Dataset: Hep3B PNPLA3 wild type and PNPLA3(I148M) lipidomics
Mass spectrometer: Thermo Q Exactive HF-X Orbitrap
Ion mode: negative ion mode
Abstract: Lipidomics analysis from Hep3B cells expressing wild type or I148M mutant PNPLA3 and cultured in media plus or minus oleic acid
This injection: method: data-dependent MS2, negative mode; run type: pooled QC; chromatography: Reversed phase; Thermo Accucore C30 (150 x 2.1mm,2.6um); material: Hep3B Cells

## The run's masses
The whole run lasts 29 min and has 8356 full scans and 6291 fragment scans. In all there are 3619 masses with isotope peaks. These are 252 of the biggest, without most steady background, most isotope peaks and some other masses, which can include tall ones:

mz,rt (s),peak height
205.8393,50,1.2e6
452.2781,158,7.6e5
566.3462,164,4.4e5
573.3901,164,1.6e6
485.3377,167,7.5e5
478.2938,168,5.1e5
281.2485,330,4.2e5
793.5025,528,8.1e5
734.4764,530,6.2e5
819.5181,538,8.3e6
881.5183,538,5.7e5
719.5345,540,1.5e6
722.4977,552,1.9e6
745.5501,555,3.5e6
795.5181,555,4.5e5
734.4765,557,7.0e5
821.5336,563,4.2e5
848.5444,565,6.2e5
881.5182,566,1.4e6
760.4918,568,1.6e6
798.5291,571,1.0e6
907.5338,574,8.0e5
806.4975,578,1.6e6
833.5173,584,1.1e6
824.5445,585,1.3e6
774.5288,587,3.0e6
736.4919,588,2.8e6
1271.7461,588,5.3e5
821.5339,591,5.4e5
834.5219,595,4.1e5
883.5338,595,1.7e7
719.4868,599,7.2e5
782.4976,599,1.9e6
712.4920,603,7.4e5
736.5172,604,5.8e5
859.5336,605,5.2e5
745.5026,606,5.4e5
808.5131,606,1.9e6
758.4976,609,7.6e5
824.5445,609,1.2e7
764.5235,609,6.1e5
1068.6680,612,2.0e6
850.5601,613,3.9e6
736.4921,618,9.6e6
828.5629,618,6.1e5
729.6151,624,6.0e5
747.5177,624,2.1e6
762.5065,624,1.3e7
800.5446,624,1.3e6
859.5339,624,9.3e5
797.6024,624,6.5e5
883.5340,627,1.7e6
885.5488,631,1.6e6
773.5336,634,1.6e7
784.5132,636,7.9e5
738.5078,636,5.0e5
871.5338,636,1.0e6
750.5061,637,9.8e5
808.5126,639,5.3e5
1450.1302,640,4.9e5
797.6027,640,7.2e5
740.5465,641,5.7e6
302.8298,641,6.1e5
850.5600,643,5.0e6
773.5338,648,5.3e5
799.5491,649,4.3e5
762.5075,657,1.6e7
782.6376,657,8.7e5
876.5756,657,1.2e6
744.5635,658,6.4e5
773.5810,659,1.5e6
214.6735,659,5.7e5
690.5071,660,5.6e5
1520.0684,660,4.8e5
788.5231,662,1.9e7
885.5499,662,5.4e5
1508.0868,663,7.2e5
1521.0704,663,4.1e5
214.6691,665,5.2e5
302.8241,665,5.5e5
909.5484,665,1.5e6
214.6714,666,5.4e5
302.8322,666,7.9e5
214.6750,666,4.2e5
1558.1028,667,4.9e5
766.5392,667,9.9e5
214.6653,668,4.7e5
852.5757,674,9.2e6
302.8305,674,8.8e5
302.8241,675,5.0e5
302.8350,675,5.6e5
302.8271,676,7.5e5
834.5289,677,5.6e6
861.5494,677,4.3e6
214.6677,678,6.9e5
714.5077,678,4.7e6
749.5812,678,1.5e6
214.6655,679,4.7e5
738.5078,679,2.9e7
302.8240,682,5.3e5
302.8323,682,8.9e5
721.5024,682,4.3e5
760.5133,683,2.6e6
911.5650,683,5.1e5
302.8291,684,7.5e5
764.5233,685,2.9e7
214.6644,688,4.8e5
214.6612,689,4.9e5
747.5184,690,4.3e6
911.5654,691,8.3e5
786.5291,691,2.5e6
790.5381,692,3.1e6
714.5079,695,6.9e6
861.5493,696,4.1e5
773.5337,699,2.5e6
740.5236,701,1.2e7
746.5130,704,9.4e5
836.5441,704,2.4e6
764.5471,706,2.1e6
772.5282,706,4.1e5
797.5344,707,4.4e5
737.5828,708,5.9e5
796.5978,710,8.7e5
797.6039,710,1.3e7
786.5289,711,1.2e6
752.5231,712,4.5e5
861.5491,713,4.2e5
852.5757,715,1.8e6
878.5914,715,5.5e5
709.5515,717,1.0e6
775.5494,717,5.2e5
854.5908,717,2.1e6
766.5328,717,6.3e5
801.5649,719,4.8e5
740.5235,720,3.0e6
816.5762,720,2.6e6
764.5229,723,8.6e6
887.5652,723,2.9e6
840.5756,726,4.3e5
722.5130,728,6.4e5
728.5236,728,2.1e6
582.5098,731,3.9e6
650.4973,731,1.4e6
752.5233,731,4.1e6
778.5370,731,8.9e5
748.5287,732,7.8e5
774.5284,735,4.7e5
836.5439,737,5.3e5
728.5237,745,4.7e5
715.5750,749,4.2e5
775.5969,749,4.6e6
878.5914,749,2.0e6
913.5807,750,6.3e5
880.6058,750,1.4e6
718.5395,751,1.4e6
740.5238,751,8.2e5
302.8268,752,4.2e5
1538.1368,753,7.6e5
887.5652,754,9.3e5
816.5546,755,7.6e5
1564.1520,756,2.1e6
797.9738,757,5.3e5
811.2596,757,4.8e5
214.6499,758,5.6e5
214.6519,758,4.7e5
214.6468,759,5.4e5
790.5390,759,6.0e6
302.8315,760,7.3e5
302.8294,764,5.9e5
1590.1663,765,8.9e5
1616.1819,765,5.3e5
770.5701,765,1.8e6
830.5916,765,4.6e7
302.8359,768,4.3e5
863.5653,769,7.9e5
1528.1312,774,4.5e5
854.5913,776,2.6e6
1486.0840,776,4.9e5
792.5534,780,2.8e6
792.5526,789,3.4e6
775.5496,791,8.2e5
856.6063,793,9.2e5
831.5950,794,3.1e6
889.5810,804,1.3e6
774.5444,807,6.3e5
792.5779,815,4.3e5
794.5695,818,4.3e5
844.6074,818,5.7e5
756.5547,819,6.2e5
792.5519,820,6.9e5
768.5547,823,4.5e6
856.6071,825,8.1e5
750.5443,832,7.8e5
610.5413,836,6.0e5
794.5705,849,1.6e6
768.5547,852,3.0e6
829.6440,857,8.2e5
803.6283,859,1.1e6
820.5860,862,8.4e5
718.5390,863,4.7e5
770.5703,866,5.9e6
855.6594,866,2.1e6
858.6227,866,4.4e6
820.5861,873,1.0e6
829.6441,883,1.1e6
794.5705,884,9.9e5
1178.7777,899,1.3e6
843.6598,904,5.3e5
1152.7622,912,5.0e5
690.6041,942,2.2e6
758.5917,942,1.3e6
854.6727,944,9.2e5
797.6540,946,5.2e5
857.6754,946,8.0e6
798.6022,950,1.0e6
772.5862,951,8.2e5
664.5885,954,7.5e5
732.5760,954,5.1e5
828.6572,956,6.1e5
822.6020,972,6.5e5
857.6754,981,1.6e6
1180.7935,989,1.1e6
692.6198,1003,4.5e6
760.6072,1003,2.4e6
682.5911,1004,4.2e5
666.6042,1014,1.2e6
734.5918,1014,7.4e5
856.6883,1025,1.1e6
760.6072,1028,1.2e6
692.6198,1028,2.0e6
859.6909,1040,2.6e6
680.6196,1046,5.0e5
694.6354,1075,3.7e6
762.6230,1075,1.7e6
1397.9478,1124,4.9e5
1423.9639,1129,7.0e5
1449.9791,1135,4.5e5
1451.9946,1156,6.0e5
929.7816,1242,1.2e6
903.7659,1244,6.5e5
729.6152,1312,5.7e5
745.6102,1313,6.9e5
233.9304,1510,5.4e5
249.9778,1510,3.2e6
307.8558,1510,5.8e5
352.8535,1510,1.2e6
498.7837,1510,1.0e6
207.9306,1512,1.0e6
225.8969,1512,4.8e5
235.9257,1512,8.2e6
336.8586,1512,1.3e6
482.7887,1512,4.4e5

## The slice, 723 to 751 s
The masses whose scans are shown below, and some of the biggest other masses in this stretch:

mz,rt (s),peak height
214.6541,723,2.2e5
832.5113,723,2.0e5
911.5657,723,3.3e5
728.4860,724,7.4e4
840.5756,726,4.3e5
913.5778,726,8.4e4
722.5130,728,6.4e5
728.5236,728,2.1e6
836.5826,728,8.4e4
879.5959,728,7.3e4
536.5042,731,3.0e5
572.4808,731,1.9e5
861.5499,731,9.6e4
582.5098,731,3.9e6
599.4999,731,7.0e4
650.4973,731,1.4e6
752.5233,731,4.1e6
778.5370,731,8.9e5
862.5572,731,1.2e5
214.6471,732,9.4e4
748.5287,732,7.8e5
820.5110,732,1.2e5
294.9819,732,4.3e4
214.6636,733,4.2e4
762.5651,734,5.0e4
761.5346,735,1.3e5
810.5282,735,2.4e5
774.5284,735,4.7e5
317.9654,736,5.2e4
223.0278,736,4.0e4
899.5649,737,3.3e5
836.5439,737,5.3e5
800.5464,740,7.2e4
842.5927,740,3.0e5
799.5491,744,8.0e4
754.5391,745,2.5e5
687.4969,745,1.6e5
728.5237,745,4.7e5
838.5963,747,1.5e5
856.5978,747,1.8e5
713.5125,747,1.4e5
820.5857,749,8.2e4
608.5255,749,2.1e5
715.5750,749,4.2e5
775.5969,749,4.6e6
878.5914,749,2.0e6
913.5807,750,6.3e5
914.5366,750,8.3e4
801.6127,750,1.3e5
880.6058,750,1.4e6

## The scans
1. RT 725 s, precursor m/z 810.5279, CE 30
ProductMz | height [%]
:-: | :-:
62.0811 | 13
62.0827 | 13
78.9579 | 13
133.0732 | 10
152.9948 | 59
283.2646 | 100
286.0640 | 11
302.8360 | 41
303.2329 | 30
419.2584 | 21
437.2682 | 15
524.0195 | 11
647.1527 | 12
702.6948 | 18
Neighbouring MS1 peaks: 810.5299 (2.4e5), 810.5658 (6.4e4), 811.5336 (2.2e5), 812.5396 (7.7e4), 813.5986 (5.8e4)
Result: Ion formula C44H77NO10P-; adduct and structure open. Likely class: Glycerophospholipids.
Annotated peaks: 152.9948 C3H6O5P- | 283.2646 C18H35O2- | 286.0640 C15H13NO3P- | 303.2329 C20H31O2- | 419.2584 C28H35O3- | 437.2682 C28H37O4-

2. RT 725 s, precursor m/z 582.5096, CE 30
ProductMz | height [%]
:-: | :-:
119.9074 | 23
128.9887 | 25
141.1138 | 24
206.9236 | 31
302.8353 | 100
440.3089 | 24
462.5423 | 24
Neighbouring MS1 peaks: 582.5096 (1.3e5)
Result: Likely inorganic or metal-containing ion.

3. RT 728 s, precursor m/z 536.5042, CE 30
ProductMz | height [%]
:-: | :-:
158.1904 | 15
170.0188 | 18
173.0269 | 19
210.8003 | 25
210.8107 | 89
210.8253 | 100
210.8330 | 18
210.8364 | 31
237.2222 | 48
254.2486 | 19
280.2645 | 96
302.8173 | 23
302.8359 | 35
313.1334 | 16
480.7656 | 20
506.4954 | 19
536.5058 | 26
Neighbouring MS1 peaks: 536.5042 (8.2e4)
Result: Best ion formula, uncertain: C34H66NO3-. Some main peaks are unassigned, so the spectrum may be mixed.

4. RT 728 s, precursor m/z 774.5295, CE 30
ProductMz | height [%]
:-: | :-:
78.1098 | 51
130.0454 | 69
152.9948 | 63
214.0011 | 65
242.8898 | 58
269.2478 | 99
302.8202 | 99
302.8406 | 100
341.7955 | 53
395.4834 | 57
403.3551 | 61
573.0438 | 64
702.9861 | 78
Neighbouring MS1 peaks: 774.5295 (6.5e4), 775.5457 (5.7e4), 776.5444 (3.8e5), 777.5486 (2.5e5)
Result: Best ion formula, uncertain: C41H77NO10P-. Some main peaks are unassigned, so the spectrum may be mixed.

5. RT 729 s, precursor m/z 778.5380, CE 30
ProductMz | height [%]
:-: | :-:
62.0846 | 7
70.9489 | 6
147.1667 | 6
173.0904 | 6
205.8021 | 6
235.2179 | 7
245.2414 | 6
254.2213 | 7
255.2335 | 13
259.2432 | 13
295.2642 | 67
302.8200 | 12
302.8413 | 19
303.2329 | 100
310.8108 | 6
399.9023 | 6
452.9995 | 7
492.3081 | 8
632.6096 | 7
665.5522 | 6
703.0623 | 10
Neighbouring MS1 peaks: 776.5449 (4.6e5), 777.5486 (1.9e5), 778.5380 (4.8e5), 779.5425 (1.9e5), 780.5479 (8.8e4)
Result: Ion C44H77NO8P-, likely [M-H]- of C44H78NO8P; structure open.
Annotated peaks: 255.2335 C16H31O2- | 259.2432 C19H31- | 295.2642 C19H35O2- | 303.2329 C20H31O2- | 492.3081 C24H47NO7P-

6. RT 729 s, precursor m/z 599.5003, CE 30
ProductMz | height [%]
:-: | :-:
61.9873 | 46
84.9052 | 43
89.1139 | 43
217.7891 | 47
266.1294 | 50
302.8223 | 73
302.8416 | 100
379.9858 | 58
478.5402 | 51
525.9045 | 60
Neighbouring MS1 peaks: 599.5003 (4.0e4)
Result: Appears at about the same time as scan 3, and together they fit one molecule, C34H67NO3, as [M-H]- there and [M+NO3]- here. Without that clue: Likely inorganic or metal-containing ion.

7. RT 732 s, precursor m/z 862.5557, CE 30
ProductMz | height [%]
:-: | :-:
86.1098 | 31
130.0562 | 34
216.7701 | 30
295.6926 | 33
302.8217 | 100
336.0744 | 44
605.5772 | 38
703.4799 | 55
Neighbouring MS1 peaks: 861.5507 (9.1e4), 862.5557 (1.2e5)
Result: Best ion formula, uncertain: C46H82NNaO10P-. This ion alone may not settle the call.

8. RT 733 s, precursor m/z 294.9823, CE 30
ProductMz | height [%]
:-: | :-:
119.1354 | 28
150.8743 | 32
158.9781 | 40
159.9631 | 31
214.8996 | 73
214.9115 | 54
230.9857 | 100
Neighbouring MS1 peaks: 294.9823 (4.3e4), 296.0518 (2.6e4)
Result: Likely inorganic or metal-containing ion.

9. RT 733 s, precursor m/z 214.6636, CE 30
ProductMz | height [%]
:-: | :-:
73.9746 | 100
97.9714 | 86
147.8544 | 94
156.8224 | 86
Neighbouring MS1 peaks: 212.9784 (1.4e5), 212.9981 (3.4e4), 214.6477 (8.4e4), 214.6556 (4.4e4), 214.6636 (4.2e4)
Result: Likely inorganic or metal-containing ion. The spectrum may be mixed.

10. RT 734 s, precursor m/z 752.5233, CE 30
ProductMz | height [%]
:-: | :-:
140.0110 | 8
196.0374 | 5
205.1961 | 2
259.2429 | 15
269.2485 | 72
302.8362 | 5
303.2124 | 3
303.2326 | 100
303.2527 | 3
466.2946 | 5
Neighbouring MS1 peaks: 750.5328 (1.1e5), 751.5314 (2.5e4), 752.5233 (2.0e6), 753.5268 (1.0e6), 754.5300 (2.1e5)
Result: PE 17:0_20:4, C42H76NO8P, [M-H]-; phosphatidylethanolamine by its class-specific fragments. Chain lengths come from the fragments; sn-positions and double-bond positions are open.
Annotated peaks: 140.0110 C2H7NO4P- | 196.0374 C5H11NO5P- | 259.2429 C19H31- | 269.2485 C17H33O2- | 303.2326 C20H31O2- | 466.2946 C22H45NO7P-

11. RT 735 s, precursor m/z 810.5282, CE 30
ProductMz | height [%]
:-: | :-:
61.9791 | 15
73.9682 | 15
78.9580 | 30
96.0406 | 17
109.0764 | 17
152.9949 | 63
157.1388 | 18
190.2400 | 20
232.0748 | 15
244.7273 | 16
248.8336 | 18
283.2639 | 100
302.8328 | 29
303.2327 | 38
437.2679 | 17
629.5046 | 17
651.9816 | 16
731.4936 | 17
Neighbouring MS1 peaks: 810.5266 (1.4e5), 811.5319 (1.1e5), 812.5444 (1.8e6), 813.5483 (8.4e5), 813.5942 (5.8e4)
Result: Best ion formula, uncertain: C44H77NO10P-.
Annotated peaks: 78.9580 O3P- | 152.9949 C3H6O5P- | 232.0748 C9H15NO4P- | 283.2639 C18H35O2- | 303.2327 C20H31O2- | 437.2679 C21H42O7P- | 629.5046 C40H70O3P-

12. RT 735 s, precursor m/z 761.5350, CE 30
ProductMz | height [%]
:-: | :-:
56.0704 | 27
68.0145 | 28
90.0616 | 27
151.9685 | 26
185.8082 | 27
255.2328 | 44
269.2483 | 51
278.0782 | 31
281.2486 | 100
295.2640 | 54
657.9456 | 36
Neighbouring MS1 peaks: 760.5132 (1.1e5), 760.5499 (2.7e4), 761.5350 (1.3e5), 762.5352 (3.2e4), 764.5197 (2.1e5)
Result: Ion C41H78O10P-, likely [M-H]- of C41H79O10P; structure open.
Annotated peaks: 255.2328 C16H31O2- | 269.2483 C17H33O2- | 281.2486 C18H33O2- | 295.2640 C19H35O2-

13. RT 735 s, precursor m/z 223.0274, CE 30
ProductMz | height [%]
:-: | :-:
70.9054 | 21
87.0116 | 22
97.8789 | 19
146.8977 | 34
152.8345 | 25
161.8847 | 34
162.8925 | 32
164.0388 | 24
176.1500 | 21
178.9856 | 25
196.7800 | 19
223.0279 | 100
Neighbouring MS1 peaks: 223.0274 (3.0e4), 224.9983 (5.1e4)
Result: Likely inorganic or metal-containing ion.

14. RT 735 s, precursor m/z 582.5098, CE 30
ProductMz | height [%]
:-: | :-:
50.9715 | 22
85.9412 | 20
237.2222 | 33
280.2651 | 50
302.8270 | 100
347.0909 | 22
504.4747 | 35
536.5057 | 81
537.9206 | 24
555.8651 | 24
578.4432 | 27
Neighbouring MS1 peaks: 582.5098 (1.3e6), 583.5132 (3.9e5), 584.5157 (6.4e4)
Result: Appears at about the same time as scan 3, and together they fit one molecule, C34H67NO3, as [M-H]- there and [M+HCOO]- here. That would make the ion C35H68NO5-.

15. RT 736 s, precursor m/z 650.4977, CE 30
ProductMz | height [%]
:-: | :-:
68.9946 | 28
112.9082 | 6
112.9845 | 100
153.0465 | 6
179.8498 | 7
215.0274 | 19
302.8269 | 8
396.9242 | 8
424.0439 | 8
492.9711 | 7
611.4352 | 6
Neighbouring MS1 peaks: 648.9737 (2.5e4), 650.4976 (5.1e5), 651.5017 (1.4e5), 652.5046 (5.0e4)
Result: Elutes with scan 3, and the two masses fit one molecule, C34H67NO3, as [M-H]- there and [M+CF3COO]- here. Without that clue: Best ion formula, uncertain: C36H69NNaO7-. This ion alone may not settle the call.

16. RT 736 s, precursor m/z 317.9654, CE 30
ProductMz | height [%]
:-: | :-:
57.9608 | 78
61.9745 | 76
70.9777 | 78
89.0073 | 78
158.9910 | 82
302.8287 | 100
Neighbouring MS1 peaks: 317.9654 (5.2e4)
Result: Likely inorganic or metal-containing ion.

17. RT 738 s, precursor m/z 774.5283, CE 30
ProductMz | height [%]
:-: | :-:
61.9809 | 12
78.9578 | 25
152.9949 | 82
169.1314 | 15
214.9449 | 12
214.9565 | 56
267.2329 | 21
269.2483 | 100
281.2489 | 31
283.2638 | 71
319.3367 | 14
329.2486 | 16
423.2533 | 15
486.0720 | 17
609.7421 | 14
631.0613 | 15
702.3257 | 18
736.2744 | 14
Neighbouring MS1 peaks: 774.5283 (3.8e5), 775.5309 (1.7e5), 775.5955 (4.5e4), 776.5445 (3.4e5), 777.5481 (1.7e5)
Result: Ion formula C41H77NO10P-; adduct and structure open.
Annotated peaks: 152.9949 C3H6O5P- | 267.2329 C17H31O2- | 269.2483 C17H33O2- | 281.2489 C18H33O2- | 283.2638 C18H35O2- | 319.3367 C23H43- | 329.2486 C22H33O2- | 423.2533 C27H35O4-

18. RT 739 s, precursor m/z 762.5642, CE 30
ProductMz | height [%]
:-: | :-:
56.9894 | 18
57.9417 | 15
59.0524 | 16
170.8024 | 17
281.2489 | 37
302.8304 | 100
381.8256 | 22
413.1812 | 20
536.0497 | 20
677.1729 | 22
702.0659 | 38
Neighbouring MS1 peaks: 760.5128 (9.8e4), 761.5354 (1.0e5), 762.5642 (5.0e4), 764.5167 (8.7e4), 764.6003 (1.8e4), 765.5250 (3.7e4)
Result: Best ion formula, uncertain: C41H81NO9P-. Some main peaks are unassigned, so the spectrum may be mixed.

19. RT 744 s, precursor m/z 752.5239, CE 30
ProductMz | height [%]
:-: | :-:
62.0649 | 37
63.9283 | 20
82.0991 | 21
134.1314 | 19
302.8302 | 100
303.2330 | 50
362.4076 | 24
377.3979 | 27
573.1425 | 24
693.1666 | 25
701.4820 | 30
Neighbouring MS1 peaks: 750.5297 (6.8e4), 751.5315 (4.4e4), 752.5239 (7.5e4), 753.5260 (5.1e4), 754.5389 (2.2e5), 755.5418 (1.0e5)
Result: Best ion formula, uncertain: C42H75NO8P-. Some main peaks are unassigned, so the spectrum may be mixed.

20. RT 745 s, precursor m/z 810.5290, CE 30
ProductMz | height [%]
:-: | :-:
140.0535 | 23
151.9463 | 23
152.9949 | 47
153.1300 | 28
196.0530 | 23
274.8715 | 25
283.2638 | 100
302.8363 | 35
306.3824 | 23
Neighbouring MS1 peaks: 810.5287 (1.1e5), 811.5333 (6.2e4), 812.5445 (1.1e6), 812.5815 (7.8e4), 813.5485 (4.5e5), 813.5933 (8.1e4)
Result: Best ion formula, uncertain: C44H77NO10P-.
Annotated peaks: 152.9949 C3H6O5P- | 283.2638 C18H35O2-

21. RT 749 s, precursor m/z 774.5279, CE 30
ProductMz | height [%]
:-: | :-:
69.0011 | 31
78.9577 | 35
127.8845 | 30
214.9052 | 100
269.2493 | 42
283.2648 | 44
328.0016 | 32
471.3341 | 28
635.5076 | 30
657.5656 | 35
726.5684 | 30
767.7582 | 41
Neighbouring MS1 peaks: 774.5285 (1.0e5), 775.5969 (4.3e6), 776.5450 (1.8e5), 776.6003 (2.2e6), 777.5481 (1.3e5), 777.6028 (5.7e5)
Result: Ion formula C41H77NO10P-; adduct and structure open. This ion alone may not settle the call.

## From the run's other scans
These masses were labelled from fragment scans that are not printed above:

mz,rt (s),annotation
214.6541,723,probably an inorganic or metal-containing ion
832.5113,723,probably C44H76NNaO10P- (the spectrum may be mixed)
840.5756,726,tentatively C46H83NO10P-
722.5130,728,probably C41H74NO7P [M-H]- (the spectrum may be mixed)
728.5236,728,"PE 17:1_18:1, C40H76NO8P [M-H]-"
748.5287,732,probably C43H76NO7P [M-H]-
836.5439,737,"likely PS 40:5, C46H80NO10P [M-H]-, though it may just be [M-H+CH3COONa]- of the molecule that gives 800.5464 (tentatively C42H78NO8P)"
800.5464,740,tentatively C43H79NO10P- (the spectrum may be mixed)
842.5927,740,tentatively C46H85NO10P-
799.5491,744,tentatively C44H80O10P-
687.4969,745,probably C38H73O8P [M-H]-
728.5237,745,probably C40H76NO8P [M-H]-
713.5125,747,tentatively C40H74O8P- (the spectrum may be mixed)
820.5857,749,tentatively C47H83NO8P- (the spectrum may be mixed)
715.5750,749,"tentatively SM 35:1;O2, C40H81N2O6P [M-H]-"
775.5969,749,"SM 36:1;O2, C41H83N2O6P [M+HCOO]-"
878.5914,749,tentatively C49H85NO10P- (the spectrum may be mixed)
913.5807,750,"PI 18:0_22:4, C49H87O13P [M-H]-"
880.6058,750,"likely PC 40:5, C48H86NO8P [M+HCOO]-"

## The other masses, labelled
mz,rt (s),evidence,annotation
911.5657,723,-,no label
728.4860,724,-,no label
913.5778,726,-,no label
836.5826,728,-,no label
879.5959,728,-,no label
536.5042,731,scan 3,"tentatively C34H66NO3- (the spectrum may be mixed), which with 582.5098, 572.4808 and 599.4999 fits [M-H]- of C34H67NO3"
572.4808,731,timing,probably [M+Cl]- of the molecule that gives 536.5042 (tentatively C34H67NO3)
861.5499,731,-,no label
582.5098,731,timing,probably [M+HCOO]- of the molecule that gives 536.5042 (tentatively C34H67NO3)
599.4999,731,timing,probably [M+NO3]- of the molecule that gives 536.5042 (tentatively C34H67NO3)
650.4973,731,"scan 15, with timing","tentatively C36H69NNaO7-, though it may just be [M+CF3COO]- of the molecule that gives 536.5042 (tentatively C34H67NO3)"
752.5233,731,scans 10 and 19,"PE 17:0_20:4, C42H76NO8P [M-H]-"
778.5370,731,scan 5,probably C44H78NO8P [M-H]-
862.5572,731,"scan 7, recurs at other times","tentatively C46H82NNaO10P- (perhaps background, or a peak's tail)"
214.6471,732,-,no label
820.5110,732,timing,probably [M-H+HCOONa]- of the molecule that gives 752.5233 (PE 17:0_20:4)
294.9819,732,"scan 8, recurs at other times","probably an inorganic or metal-containing ion (perhaps background, or a peak's tail)"
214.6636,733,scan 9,probably an inorganic or metal-containing ion
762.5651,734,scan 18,tentatively C41H81NO9P- (the spectrum may be mixed)
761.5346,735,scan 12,probably C41H79O10P [M-H]-
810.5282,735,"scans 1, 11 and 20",C44H77NO10P-
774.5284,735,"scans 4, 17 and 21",tentatively C41H77NO10P- (the spectrum may be mixed)
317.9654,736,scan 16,probably an inorganic or metal-containing ion
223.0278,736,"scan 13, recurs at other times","probably an inorganic or metal-containing ion (perhaps background, or a peak's tail)"
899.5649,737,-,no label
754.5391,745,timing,probably [M-H]- of the molecule that gives 800.5464 (tentatively C42H78NO8P)
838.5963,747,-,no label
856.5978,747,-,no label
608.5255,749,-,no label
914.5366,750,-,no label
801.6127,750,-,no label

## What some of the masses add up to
- At 731 s, 4 masses probably come from one molecule, C34H67NO3: 536.5042 [M-H]-, 582.5098 [M+HCOO]-, 572.4808 [M+Cl]- and 599.4999 [M+NO3]-.
- At 731 s, 2 masses probably come from one molecule, PE 17:0_20:4 (C42H76NO8P): 752.5233 [M-H]- and 820.5110 [M-H+HCOONa]-.
- At 740 s, 2 masses probably come from one molecule, C42H78NO8P: 800.5464 [M+HCOO]- and 754.5391 [M-H]-.